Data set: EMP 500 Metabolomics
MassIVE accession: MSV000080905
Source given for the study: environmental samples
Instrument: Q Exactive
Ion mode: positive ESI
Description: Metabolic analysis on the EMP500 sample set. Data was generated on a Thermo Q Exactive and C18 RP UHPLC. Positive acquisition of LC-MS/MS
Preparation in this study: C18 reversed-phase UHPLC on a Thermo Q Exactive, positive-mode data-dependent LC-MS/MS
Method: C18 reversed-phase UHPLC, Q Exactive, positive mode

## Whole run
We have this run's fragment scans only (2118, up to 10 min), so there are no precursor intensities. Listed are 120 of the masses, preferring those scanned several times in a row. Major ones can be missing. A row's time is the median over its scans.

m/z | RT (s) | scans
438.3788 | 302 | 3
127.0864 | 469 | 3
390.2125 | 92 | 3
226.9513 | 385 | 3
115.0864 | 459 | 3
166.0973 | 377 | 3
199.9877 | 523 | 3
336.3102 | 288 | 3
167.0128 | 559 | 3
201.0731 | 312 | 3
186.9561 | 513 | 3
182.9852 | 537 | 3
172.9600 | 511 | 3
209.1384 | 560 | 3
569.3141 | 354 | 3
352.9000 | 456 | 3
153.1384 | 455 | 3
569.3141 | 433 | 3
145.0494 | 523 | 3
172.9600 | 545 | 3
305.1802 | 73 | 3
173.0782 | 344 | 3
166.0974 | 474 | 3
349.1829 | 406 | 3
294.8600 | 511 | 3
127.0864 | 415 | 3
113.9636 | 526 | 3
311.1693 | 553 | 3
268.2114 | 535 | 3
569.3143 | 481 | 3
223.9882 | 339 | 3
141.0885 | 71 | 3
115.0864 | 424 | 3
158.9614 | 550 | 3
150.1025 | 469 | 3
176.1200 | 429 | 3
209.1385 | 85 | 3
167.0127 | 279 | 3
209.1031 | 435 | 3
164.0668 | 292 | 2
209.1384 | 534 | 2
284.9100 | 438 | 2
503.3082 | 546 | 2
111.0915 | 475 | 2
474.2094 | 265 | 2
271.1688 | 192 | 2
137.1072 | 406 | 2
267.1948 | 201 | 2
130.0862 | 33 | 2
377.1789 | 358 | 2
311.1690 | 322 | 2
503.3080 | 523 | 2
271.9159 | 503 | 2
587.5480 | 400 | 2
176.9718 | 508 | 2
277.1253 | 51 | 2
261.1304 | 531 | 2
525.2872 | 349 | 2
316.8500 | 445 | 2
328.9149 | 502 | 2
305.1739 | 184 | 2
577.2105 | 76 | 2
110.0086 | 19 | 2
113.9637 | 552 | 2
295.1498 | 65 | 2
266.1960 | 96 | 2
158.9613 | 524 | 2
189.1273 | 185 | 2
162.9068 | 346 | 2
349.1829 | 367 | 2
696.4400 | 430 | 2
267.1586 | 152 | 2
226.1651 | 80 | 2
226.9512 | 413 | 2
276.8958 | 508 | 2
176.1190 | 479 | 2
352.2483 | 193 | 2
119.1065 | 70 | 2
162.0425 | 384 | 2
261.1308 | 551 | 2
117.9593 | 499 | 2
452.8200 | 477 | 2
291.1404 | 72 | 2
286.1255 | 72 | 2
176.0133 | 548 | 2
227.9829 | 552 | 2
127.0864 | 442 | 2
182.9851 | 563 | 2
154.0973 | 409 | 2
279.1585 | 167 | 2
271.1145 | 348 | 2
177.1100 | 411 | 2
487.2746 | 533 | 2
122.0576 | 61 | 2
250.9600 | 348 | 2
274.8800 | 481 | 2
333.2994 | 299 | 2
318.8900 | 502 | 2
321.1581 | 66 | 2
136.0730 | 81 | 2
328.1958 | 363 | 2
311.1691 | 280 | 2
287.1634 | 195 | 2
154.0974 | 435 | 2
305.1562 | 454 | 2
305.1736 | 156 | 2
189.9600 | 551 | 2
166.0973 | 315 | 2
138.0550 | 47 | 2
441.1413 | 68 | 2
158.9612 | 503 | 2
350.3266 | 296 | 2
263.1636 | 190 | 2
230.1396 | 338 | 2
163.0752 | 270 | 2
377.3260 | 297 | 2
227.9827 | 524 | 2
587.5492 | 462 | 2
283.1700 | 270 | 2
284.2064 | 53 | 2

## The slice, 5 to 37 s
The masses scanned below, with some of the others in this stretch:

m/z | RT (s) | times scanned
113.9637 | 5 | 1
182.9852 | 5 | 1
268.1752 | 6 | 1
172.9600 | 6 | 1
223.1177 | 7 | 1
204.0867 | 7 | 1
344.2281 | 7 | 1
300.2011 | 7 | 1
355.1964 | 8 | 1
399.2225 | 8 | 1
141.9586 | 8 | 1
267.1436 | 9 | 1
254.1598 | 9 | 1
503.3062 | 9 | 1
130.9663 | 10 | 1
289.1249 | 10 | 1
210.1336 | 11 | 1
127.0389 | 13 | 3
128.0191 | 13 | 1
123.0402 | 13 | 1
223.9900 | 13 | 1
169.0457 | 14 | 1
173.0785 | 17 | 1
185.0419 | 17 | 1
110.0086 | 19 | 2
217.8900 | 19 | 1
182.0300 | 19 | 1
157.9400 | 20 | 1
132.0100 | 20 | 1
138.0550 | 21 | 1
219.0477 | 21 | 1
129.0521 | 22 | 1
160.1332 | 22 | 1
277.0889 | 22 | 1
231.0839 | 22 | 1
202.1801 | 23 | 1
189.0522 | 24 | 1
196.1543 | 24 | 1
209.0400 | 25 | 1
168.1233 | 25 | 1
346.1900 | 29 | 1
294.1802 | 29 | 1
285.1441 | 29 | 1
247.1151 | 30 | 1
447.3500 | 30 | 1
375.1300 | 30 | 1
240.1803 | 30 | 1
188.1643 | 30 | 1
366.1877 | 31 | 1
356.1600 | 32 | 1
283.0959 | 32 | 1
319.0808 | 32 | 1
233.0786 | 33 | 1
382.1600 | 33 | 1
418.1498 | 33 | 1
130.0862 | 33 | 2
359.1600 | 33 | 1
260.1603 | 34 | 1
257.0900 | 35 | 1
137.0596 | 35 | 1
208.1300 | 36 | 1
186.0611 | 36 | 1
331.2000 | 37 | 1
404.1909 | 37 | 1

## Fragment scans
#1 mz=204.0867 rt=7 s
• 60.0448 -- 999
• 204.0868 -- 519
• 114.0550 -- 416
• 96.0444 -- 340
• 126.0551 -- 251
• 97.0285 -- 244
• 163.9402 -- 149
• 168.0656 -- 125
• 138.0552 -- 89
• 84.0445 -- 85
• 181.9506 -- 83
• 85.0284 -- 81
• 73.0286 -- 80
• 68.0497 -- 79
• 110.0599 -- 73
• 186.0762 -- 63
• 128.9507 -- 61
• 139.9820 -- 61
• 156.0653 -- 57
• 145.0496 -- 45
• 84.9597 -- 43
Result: Composition C8H14NO5+; not identified further. Estimated probability 0.99.
Possible structures (probability):
  CC(=O)NC1C(O)C(O)OC(CO)C1O as [M+H-H2O]+ (7%)
  CC(=O)NC1C(O)C2COC(O2)C1O as [M+H]+ (6%)
  other (87%)
Peaks:
  204.0868: C8H14NO5+ precursor
  186.0762: C8H12NO4+ (H2O lost)
  168.0656: C8H10NO3+ (2 H2O lost)
  156.0653: C7H10NO3+ (CH4O2 lost)
  145.0496: C6H9O4+ (C2H5NO lost)
  138.0552: C7H8NO2+
  126.0551: C6H8NO2+ (C2H6O3 lost)
  114.0550: C5H8NO2+ (C3H6O3 lost)
  110.0599: C6H8NO+ (C2H6O4 lost)
  97.0285: C5H5O2+
  96.0444: C5H6NO+
  85.0284: C4H5O2+
  84.0445: C4H6NO+
  73.0286: C3H5O2+
  68.0497: C4H6N+
  60.0448: C2H6NO+

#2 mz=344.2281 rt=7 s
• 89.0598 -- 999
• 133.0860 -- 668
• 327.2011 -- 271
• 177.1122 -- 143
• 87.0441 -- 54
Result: C14H30O8, seen as [M+NH4]+; assigned to heptaethylene glycol, OCCOCCOCCOCCOCCOCCOCCO. Estimated probability 0.96.
Possible structures for C14H30O8 [M+NH4]+ (probability):
  heptaethylene glycol, OCCOCCOCCOCCOCCOCCOCCO (96%)
  other (4%)
Peaks:
  327.2011: C14H31O8+ (NH3 lost)
  177.1122: C8H17O4+
  133.0860: C6H13O3+
  89.0598: C4H9O2+
  87.0441: C4H7O2+

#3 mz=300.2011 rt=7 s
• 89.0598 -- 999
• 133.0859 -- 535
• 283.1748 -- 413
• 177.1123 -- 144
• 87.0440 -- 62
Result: C12H26O7, seen as [M+NH4]+; assigned to Hexaethylene glycol, OCCOCCOCCOCCOCCOCCO. Estimated probability 0.94. Class: Organooxygen compounds.
Possible structures for C12H26O7 [M+NH4]+ (probability):
  Hexaethylene glycol, OCCOCCOCCOCCOCCOCCO (94%)
  other (6%)
Peaks:
  283.1748: C12H27O7+ (NH3 lost)
  133.0859: C6H13O3+
  89.0598: C4H9O2+
  87.0440: C4H7O2+

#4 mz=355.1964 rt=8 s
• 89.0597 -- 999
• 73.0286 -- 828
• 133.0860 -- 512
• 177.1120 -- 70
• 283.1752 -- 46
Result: C15H31O9+; most likely C15H30O9 as [M+H]+. No structure assigned. Estimated probability 0.98. Class: Carboxylic acids and derivatives.
Possible structures for C15H30O9 [M+H]+ (probability):
  O=COCCOCCOCCOCCOCCOCCOCCO (in silico) (22%)
  other (78%)
Peaks:
  283.1752: C12H27O7+ (C3H4O2 lost)
  177.1120: C8H17O4+
  133.0860: C6H13O3+
  89.0597: C4H9O2+
  73.0286: C3H5O2+

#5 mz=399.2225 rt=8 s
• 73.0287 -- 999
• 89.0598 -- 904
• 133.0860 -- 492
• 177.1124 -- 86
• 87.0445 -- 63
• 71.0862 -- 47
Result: C17H35O10+; most likely C17H34O10 as [M+H]+. No structure assigned. Estimated probability 0.93.
Possible structures for C17H34O10 [M+H]+ (probability):
  O=COCCOCCOCCOCCOCCOCCOCCOCCO (in silico) (17%)
  O=C(O)CCOCCOCCOCCOCCOCCOCCOCCO (15%)
  other (68%)
Peaks:
  177.1124: C8H17O4+
  133.0860: C6H13O3+
  89.0598: C4H9O2+
  87.0445: C4H7O2+
  73.0287: C3H5O2+
  71.0862: C5H11+

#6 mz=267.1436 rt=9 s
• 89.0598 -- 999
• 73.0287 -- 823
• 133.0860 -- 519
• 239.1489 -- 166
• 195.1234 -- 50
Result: C11H23O7+; most likely C11H22O7 as [M+H]+. No structure assigned. Estimated probability 0.99. Class: Carboxylic acids and derivatives.
Possible structures for C11H22O7 [M+H]+ (probability):
  O=COCCOCCOCCOCCOCCO (in silico) (22%)
  other (78%)
Peaks:
  239.1489: C10H23O6+ (CO lost)
  195.1234: C8H19O5+ (C3H4O2 lost)
  133.0860: C6H13O3+
  89.0598: C4H9O2+
  73.0287: C3H5O2+

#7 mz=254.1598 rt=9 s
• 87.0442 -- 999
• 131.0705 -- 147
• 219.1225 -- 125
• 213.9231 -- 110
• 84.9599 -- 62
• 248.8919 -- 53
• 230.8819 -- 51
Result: C10H24NO6+; most likely C10H20O6 as [M+NH4]+. No structure assigned. Estimated probability 0.96.
Possible structures for C10H20O6 [M+NH4]+ (probability):
  O=CCOCCOCCOCCOCCO (7%)
  2-[2-[2-(2-hydroxyethoxy)ethoxy]ethoxy]ethyl acetate, CC(=O)OCCOCCOCCOCCO (in silico) (3%)
  other (90%)
Peaks:
  219.1225: C10H19O5+ (H2O + NH3 lost)
  131.0705: C6H11O3+
  87.0442: C4H7O2+

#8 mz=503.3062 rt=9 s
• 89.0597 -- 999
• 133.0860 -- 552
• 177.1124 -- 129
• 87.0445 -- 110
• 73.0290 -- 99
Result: Neutral formula C22H46O12 ([M+H]+); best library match undecaethylene glycol, SMILES OCCOCCOCCOCCOCCOCCOCCOCCOCCOCCOCCO.
Peaks:
  177.1124: C8H17O4+
  133.0860: C6H13O3+
  89.0597: C4H9O2+
  87.0445: C4H7O2+

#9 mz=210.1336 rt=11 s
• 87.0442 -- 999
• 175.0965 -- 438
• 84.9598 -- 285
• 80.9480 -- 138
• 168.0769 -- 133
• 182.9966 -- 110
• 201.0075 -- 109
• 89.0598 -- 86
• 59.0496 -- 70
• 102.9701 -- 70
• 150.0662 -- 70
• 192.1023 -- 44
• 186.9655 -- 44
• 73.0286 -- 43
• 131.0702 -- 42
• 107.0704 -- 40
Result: C8H20NO5+; most likely C8H16O5 as [M+NH4]+. No structure assigned. Estimated probability 0.97.
Possible structures for C8H16O5 [M+NH4]+ (probability):
  2-[2-[2-(2-hydroxyethoxy)ethoxy]ethoxy]acetaldehyde, O=CCOCCOCCOCCO (9%)
  2-(2-hydroxyethoxy)ethyl 4-hydroxybutanoate, O=C(CCCO)OCCOCCO (9%)
  other (82%)
Peaks:
  175.0965: C8H15O4+ (H2O + NH3 lost)
  131.0702: C6H11O3+
  107.0704: C4H11O3+
  89.0598: C4H9O2+
  87.0442: C4H7O2+
  73.0286: C3H5O2+
  59.0496: C3H7O+

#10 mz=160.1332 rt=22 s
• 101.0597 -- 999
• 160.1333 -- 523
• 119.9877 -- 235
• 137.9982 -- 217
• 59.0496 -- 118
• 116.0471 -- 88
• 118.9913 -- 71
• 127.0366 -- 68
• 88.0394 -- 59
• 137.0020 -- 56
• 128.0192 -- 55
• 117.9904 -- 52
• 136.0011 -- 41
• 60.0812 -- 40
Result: Composition C8H18NO2+; not identified further. Estimated probability 1.00.
Peaks:
  160.1333: C8H18NO2+ precursor
  101.0597: C5H9O2+ (C3H9N lost)
  88.0394: C3H6NO2+ (C5H12 lost)
  60.0812: C3H10N+
  59.0496: C3H7O+

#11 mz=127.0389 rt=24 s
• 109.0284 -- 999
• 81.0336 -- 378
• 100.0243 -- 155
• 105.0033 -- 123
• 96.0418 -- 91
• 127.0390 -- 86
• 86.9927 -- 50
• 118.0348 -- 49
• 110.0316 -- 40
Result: Composition C6H7O3+; not identified further. Estimated probability 1.00.
Peaks:
  127.0390: C6H7O3+ precursor
  109.0284: C6H5O2+ (H2O lost)
  81.0336: C5H5O+ (CH2O2 lost)

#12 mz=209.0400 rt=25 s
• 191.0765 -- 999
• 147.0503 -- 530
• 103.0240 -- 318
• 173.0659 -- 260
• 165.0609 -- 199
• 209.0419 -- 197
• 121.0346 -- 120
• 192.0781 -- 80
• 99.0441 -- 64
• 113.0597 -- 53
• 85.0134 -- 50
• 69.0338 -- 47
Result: No confident match or formula.

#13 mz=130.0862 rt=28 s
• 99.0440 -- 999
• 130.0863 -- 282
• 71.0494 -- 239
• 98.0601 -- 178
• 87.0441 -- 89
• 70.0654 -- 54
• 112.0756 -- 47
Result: C6H12NO2+; most likely C6H11NO2 as [M+H]+. No structure assigned. Estimated probability 0.93.
Peaks:
  130.0863: C6H12NO2+ precursor
  112.0756: C6H10NO+ (H2O lost)
  99.0440: C5H7O2+ (CH5N lost)
  98.0601: C5H8NO+ (CH4O lost)
  87.0441: C4H7O2+ (C2H5N lost)
  71.0494: C4H7O+ (C2H5NO lost)
  70.0654: C4H8N+ (C2H4O2 lost)

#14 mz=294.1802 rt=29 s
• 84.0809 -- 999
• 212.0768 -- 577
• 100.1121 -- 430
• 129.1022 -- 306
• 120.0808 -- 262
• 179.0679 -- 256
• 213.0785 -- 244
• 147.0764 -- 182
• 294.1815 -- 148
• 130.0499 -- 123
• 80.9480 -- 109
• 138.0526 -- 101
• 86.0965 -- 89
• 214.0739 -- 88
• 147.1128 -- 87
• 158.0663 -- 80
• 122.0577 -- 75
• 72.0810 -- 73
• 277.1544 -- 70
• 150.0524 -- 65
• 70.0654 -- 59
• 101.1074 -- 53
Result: C15H24N3O3+; most likely C15H23N3O3 as [M+H]+. No structure assigned. Estimated probability 0.83. Class: Carboxylic acids and derivatives.
Possible structures for C15H23N3O3 [M+H]+ (probability):
  Lysylphenylalanine, NCCCCC(N)C(=O)NC(Cc1ccccc1)C(=O)O (38%)
  phenylalanyllysine, NCCCCC(NC(=O)C(N)Cc1ccccc1)C(=O)O (12%)
  other (50%)
Peaks:
  294.1815: C15H24N3O3+ precursor
  277.1544: C15H21N2O3+ (NH3 lost)
  147.1128: C6H15N2O2+
  147.0764: C5H11N2O3+
  130.0499: C5H8NO3+
  129.1022: C6H13N2O+
  120.0808: C8H10N+
  101.1074: C5H13N2+
  100.1121: C6H14N+
  86.0965: C5H12N+
  84.0809: C5H10N+
  72.0810: C4H10N+
  70.0654: C4H8N+

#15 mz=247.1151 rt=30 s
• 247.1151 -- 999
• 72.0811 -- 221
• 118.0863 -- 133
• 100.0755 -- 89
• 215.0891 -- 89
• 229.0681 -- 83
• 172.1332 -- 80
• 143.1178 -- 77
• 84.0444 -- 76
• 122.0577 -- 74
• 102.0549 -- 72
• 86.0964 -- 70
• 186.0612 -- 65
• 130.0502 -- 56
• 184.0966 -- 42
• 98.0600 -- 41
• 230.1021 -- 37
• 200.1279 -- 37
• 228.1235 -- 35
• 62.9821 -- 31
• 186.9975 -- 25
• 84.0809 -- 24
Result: Precursor loses CH4O to 215.0891. Small ions: 118.0863 C5H12NO2+, 102.0549 C4H8NO2+, 98.0600 C5H8NO+, 86.0964 C5H12N+, 84.0809 C5H10N+, 84.0444 C4H6NO+, 72.0811 C4H10N+. Commonly read as 86.0964 (leucine or isoleucine immonium), 84.0444 (glutamate or glutamine fragment), though other structures fit.

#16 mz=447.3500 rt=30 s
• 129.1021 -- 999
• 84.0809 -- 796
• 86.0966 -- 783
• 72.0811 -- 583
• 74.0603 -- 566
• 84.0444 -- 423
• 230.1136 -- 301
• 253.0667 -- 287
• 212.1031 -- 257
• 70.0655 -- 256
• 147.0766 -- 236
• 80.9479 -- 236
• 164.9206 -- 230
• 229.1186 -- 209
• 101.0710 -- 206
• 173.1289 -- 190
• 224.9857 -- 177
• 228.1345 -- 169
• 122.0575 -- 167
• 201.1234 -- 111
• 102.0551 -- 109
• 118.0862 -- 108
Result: Small ions: 147.0766 C5H11N2O3+, 118.0862 C5H12NO2+, 102.0551 C4H8NO2+, 101.0710 C4H9N2O+, 86.0966 C5H12N+, 84.0809 C5H10N+, 84.0444 C4H6NO+, 74.0603 C3H8NO+, 72.0811 C4H10N+, 70.0655 C4H8N+. Commonly read as 86.0966 (leucine or isoleucine immonium), 84.0809 (lysine or pipecolate immonium), 84.0444 (glutamate or glutamine fragment), though other structures fit.

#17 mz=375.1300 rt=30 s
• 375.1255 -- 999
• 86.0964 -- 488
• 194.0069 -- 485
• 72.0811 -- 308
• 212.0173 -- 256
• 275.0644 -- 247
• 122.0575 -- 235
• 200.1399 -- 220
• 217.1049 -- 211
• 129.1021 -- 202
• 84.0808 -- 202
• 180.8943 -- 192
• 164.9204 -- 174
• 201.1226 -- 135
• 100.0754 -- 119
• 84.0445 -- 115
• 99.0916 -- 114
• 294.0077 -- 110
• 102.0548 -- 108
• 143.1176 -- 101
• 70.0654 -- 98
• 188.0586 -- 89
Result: Small ions: 102.0548 C4H8NO2+, 99.0916 C5H11N2+, 86.0964 C5H12N+, 84.0808 C5H10N+, 84.0445 C4H6NO+, 72.0811 C4H10N+, 70.0654 C4H8N+. Commonly read as 86.0964 (leucine or isoleucine immonium), 84.0808 (lysine or pipecolate immonium), 84.0445 (glutamate or glutamine fragment), though other structures fit. Tentative formulas, best first: C17H19N4O6+, score 0.16.

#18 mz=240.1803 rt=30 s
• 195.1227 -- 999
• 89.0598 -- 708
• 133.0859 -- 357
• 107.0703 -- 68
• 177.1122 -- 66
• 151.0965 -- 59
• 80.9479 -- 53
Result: Likely 3,6,9,12-Tetraoxatetradecan-1-ol, CCOCCOCCOCCOCCO (C10H22O5, [M+NH4]+). Estimated probability 0.73. Class: Organooxygen compounds.
Possible structures for C10H22O5 [M+NH4]+ (probability):
  3,6,9,12-Tetraoxatetradecan-1-ol, CCOCCOCCOCCOCCO (73%)
  other (27%)
Peaks:
  195.1227: C8H19O5+ (C2H7N lost)
  177.1122: C8H17O4+
  151.0965: C6H15O4+ (C4H11NO lost)
  107.0703: C4H11O3+
  89.0598: C4H9O2+

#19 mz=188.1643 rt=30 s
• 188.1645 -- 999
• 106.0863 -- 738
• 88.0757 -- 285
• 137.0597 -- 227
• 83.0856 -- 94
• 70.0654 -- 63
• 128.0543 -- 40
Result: C10H22NO2+; most likely C10H21NO2 as [M+H]+. No structure assigned. Estimated probability 0.97. Class: Organonitrogen compounds.
Possible structures for C10H21NO2 [M+H]+ (probability):
  Cyclohexyldiethanolamine, OCCN(CCO)C1CCCCC1 (39%)
  other (61%)
Peaks:
  188.1645: C10H22NO2+ precursor
  106.0863: C4H12NO2+ (C6H10 lost)
  88.0757: C4H10NO+
  83.0856: C6H11+
  70.0654: C4H8N+

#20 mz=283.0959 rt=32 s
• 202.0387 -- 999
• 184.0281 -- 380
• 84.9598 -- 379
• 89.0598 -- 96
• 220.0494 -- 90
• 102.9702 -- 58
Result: Probably not a sample metabolite as such: calcium adduct ion, CaC11H19N2O4+. Estimated probability 0.77.

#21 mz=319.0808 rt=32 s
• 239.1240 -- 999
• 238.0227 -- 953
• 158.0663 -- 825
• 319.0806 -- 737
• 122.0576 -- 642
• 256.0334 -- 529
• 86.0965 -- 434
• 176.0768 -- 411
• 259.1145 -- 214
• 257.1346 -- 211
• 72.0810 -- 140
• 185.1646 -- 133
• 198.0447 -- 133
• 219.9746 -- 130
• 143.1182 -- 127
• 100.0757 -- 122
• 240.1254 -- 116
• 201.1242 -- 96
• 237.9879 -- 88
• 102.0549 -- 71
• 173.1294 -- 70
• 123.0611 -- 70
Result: Precursor loses SO3 to 239.1240. Small ions: 143.1182 C7H15N2O+, 102.0549 C4H8NO2+, 100.0757 C5H10NO+, 86.0965 C5H12N+, 72.0810 C4H10N+. Commonly read as 86.0965 (leucine or isoleucine immonium), though other structures fit.

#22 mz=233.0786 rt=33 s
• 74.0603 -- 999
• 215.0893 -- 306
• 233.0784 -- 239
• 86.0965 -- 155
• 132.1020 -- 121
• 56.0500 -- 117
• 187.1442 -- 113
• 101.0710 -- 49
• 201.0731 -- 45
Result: Small ions: 86.0965 C5H12N+, 74.0603 C3H8NO+, 56.0500 C3H6N+. Commonly read as 86.0965 (leucine or isoleucine immonium), though other structures fit.

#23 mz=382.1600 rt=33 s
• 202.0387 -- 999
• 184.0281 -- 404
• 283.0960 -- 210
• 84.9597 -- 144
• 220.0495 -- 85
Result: Composition C17H24N3O7+; not identified further. This scan alone may not settle the call.

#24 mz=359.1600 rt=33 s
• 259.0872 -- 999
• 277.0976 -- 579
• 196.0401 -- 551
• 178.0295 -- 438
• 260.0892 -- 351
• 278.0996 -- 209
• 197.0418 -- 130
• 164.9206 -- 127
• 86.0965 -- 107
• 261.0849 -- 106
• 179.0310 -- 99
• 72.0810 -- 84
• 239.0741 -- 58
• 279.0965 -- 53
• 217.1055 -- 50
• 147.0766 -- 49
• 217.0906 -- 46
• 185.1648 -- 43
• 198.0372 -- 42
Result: Tentative formulas, best first: C19H23N2O5+, score 0.55. The first would be C19H22N2O5 as [M+H]+. Assuming C19H23N2O5+: peaks explained: 279.0965 C13H15N2O5+, 277.0976 C17H13N2O2+, 259.0872 C17H11N2O+, 147.0766 C5H11N2O3+, 86.0965 C5H12N+, 72.0810 C4H10N+.

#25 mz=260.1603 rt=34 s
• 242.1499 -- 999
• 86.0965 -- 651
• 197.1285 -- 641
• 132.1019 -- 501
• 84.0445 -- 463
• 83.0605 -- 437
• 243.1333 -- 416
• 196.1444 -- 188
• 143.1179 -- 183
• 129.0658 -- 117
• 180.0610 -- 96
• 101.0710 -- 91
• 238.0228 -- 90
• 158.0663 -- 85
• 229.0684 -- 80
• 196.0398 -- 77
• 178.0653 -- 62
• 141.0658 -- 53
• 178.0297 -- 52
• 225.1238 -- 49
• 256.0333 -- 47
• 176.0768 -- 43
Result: C11H22N3O4+; most likely C11H21N3O4 as [M+H]+. No structure assigned. Estimated probability 0.98. Class: Carboxylic acids and derivatives.
Possible structures for C11H21N3O4 [M+H]+ (probability):
  Gln-Ile, CCC(C)C(NC(=O)C(N)CCC(N)=O)C(=O)O (10%)
  Gln-Leu, CC(C)CC(NC(=O)C(N)CCC(N)=O)C(=O)O (6%)
  other (84%)
Peaks:
  243.1333: C11H19N2O4+ (NH3 lost)
  242.1499: C11H20N3O3+ (H2O lost)
  225.1238: C11H17N2O3+ (H2O + NH3 lost)
  197.1285: C10H17N2O2+ (CH5NO2 lost)
  196.1444: C10H18N3O+ (CH2O2 + H2O lost)
  143.1179: C7H15N2O+
  141.0658: C6H9N2O2+
  132.1019: C6H14NO2+
  129.0658: C5H9N2O2+
  101.0710: C4H9N2O+
  86.0965: C5H12N+
  84.0445: C4H6NO+
  83.0605: C4H7N2+

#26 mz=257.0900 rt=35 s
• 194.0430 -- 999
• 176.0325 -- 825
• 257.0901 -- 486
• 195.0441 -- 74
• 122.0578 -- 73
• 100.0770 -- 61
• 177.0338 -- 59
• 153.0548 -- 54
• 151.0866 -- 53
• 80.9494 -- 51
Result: Small ions: 153.0548 C8H9O3+, 151.0866 C8H11N2O+.

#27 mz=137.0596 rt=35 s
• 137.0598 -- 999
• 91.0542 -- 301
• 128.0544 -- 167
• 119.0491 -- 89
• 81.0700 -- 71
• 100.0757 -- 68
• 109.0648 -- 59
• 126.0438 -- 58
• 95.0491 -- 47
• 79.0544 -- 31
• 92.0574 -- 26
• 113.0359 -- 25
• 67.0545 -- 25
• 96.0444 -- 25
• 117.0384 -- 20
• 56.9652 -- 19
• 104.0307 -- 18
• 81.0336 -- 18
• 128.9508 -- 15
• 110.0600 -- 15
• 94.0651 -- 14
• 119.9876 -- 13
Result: Composition C8H9O2+; not identified further. Estimated probability 1.00.
Possible structures for C8H8O2 [M+H]+ (probability):
  Phenylacetic acid, O=C(O)Cc1ccccc1 (10%)
  3-(5-Methyl-2-furyl)prop-2-enal, Cc1ccc(C=CC=O)o1 (6%)
  3-methylidene-4,6a-dihydro-3aH-cyclopenta[b]furan-2-one, C=C1C(=O)OC2C=CCC12 (4%)
  other (80%)
Peaks:
  137.0598: C8H9O2+ precursor
  119.0491: C8H7O+ (H2O lost)
  109.0648: C7H9O+ (CO lost)
  95.0491: C6H7O+ (C2H2O lost)
  91.0542: C7H7+ (CH2O2 lost)
  81.0700: C6H9+ (C2O2 lost)
  81.0336: C5H5O+ (C3H4O lost)
  79.0544: C6H7+ (C2H2O2 lost)
  67.0545: C5H7+ (C3H2O2 lost)

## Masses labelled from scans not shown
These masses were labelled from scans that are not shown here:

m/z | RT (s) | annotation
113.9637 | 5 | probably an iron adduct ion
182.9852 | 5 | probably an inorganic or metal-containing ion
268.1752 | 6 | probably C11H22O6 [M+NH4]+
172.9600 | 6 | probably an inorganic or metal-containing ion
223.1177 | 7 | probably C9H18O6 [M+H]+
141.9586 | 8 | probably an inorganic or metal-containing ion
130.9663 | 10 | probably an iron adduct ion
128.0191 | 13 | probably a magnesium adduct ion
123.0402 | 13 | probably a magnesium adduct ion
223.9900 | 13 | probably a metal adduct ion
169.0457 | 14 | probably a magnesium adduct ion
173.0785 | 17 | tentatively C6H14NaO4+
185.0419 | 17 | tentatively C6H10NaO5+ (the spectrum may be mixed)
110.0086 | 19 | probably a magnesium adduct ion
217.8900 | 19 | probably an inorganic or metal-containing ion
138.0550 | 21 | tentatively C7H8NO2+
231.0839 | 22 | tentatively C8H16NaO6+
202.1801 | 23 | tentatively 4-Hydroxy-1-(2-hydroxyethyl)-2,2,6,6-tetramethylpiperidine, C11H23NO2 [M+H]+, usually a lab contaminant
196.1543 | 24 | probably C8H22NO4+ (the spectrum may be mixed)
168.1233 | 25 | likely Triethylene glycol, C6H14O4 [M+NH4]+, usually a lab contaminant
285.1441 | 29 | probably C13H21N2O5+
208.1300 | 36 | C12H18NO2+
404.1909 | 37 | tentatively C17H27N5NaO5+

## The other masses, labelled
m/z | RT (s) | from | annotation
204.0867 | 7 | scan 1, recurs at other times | C8H14NO5+ (perhaps background, or a peak's tail)
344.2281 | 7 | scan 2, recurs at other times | heptaethylene glycol, C14H30O8 [M+NH4]+, usually a lab contaminant (perhaps background, or a peak's tail)
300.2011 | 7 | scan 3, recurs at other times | Hexaethylene glycol, C12H26O7 [M+NH4]+, usually a lab contaminant (perhaps background, or a peak's tail)
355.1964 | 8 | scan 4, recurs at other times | probably C15H30O9 [M+H]+ (perhaps background, or a peak's tail)
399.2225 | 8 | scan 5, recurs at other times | probably C17H34O10 [M+H]+ (perhaps background, or a peak's tail)
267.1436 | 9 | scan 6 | probably C11H22O7 [M+H]+
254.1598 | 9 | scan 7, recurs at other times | probably C10H20O6 [M+NH4]+ (perhaps background, or a peak's tail)
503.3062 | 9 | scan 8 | putatively undecaethylene glycol, C22H46O12 [M+H]+, usually a lab contaminant
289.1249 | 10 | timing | probably [M+Na]+ of the molecule that gives 267.1436 (C11H22O7)
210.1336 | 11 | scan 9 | probably C8H16O5 [M+NH4]+
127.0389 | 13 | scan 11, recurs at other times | C6H7O3+ (perhaps background, or a peak's tail)
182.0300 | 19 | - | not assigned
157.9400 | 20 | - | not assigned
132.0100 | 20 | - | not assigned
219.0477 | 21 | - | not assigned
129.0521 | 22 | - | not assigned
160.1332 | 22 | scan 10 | C8H18NO2+
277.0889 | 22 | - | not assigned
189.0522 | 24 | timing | probably [M+K]+ of the molecule that gives 168.1233 (likely Triethylene glycol), usually a lab contaminant
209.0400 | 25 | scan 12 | not assigned
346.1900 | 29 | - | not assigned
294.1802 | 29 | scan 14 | probably C15H23N3O3 [M+H]+
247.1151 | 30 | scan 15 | not assigned
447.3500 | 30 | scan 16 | not assigned
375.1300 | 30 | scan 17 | not assigned
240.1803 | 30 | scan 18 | likely 3,6,9,12-Tetraoxatetradecan-1-ol, C10H22O5 [M+NH4]+, usually a lab contaminant
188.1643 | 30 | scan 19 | probably C10H21NO2 [M+H]+
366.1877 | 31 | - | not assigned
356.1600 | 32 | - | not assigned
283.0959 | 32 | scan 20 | probably a calcium adduct ion
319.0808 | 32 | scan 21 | not assigned
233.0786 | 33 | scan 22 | not assigned
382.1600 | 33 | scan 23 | probably C17H24N3O7+
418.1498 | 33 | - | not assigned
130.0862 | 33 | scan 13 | probably C6H11NO2 [M+H]+
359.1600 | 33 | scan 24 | not assigned
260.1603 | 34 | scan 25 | probably C11H21N3O4 [M+H]+
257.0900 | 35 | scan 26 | not assigned
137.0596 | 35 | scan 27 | C8H9O2+
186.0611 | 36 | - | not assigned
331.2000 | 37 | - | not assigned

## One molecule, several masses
- At 9 s, 2 masses probably come from one molecule, C11H22O7: 267.1436 [M+H]+ and 289.1249 [M+Na]+.
- At 25 s, 2 masses probably come from one molecule, likely Triethylene glycol (C6H14O4), usually a lab contaminant: 168.1233 [M+NH4]+ and 189.0522 [M+K]+.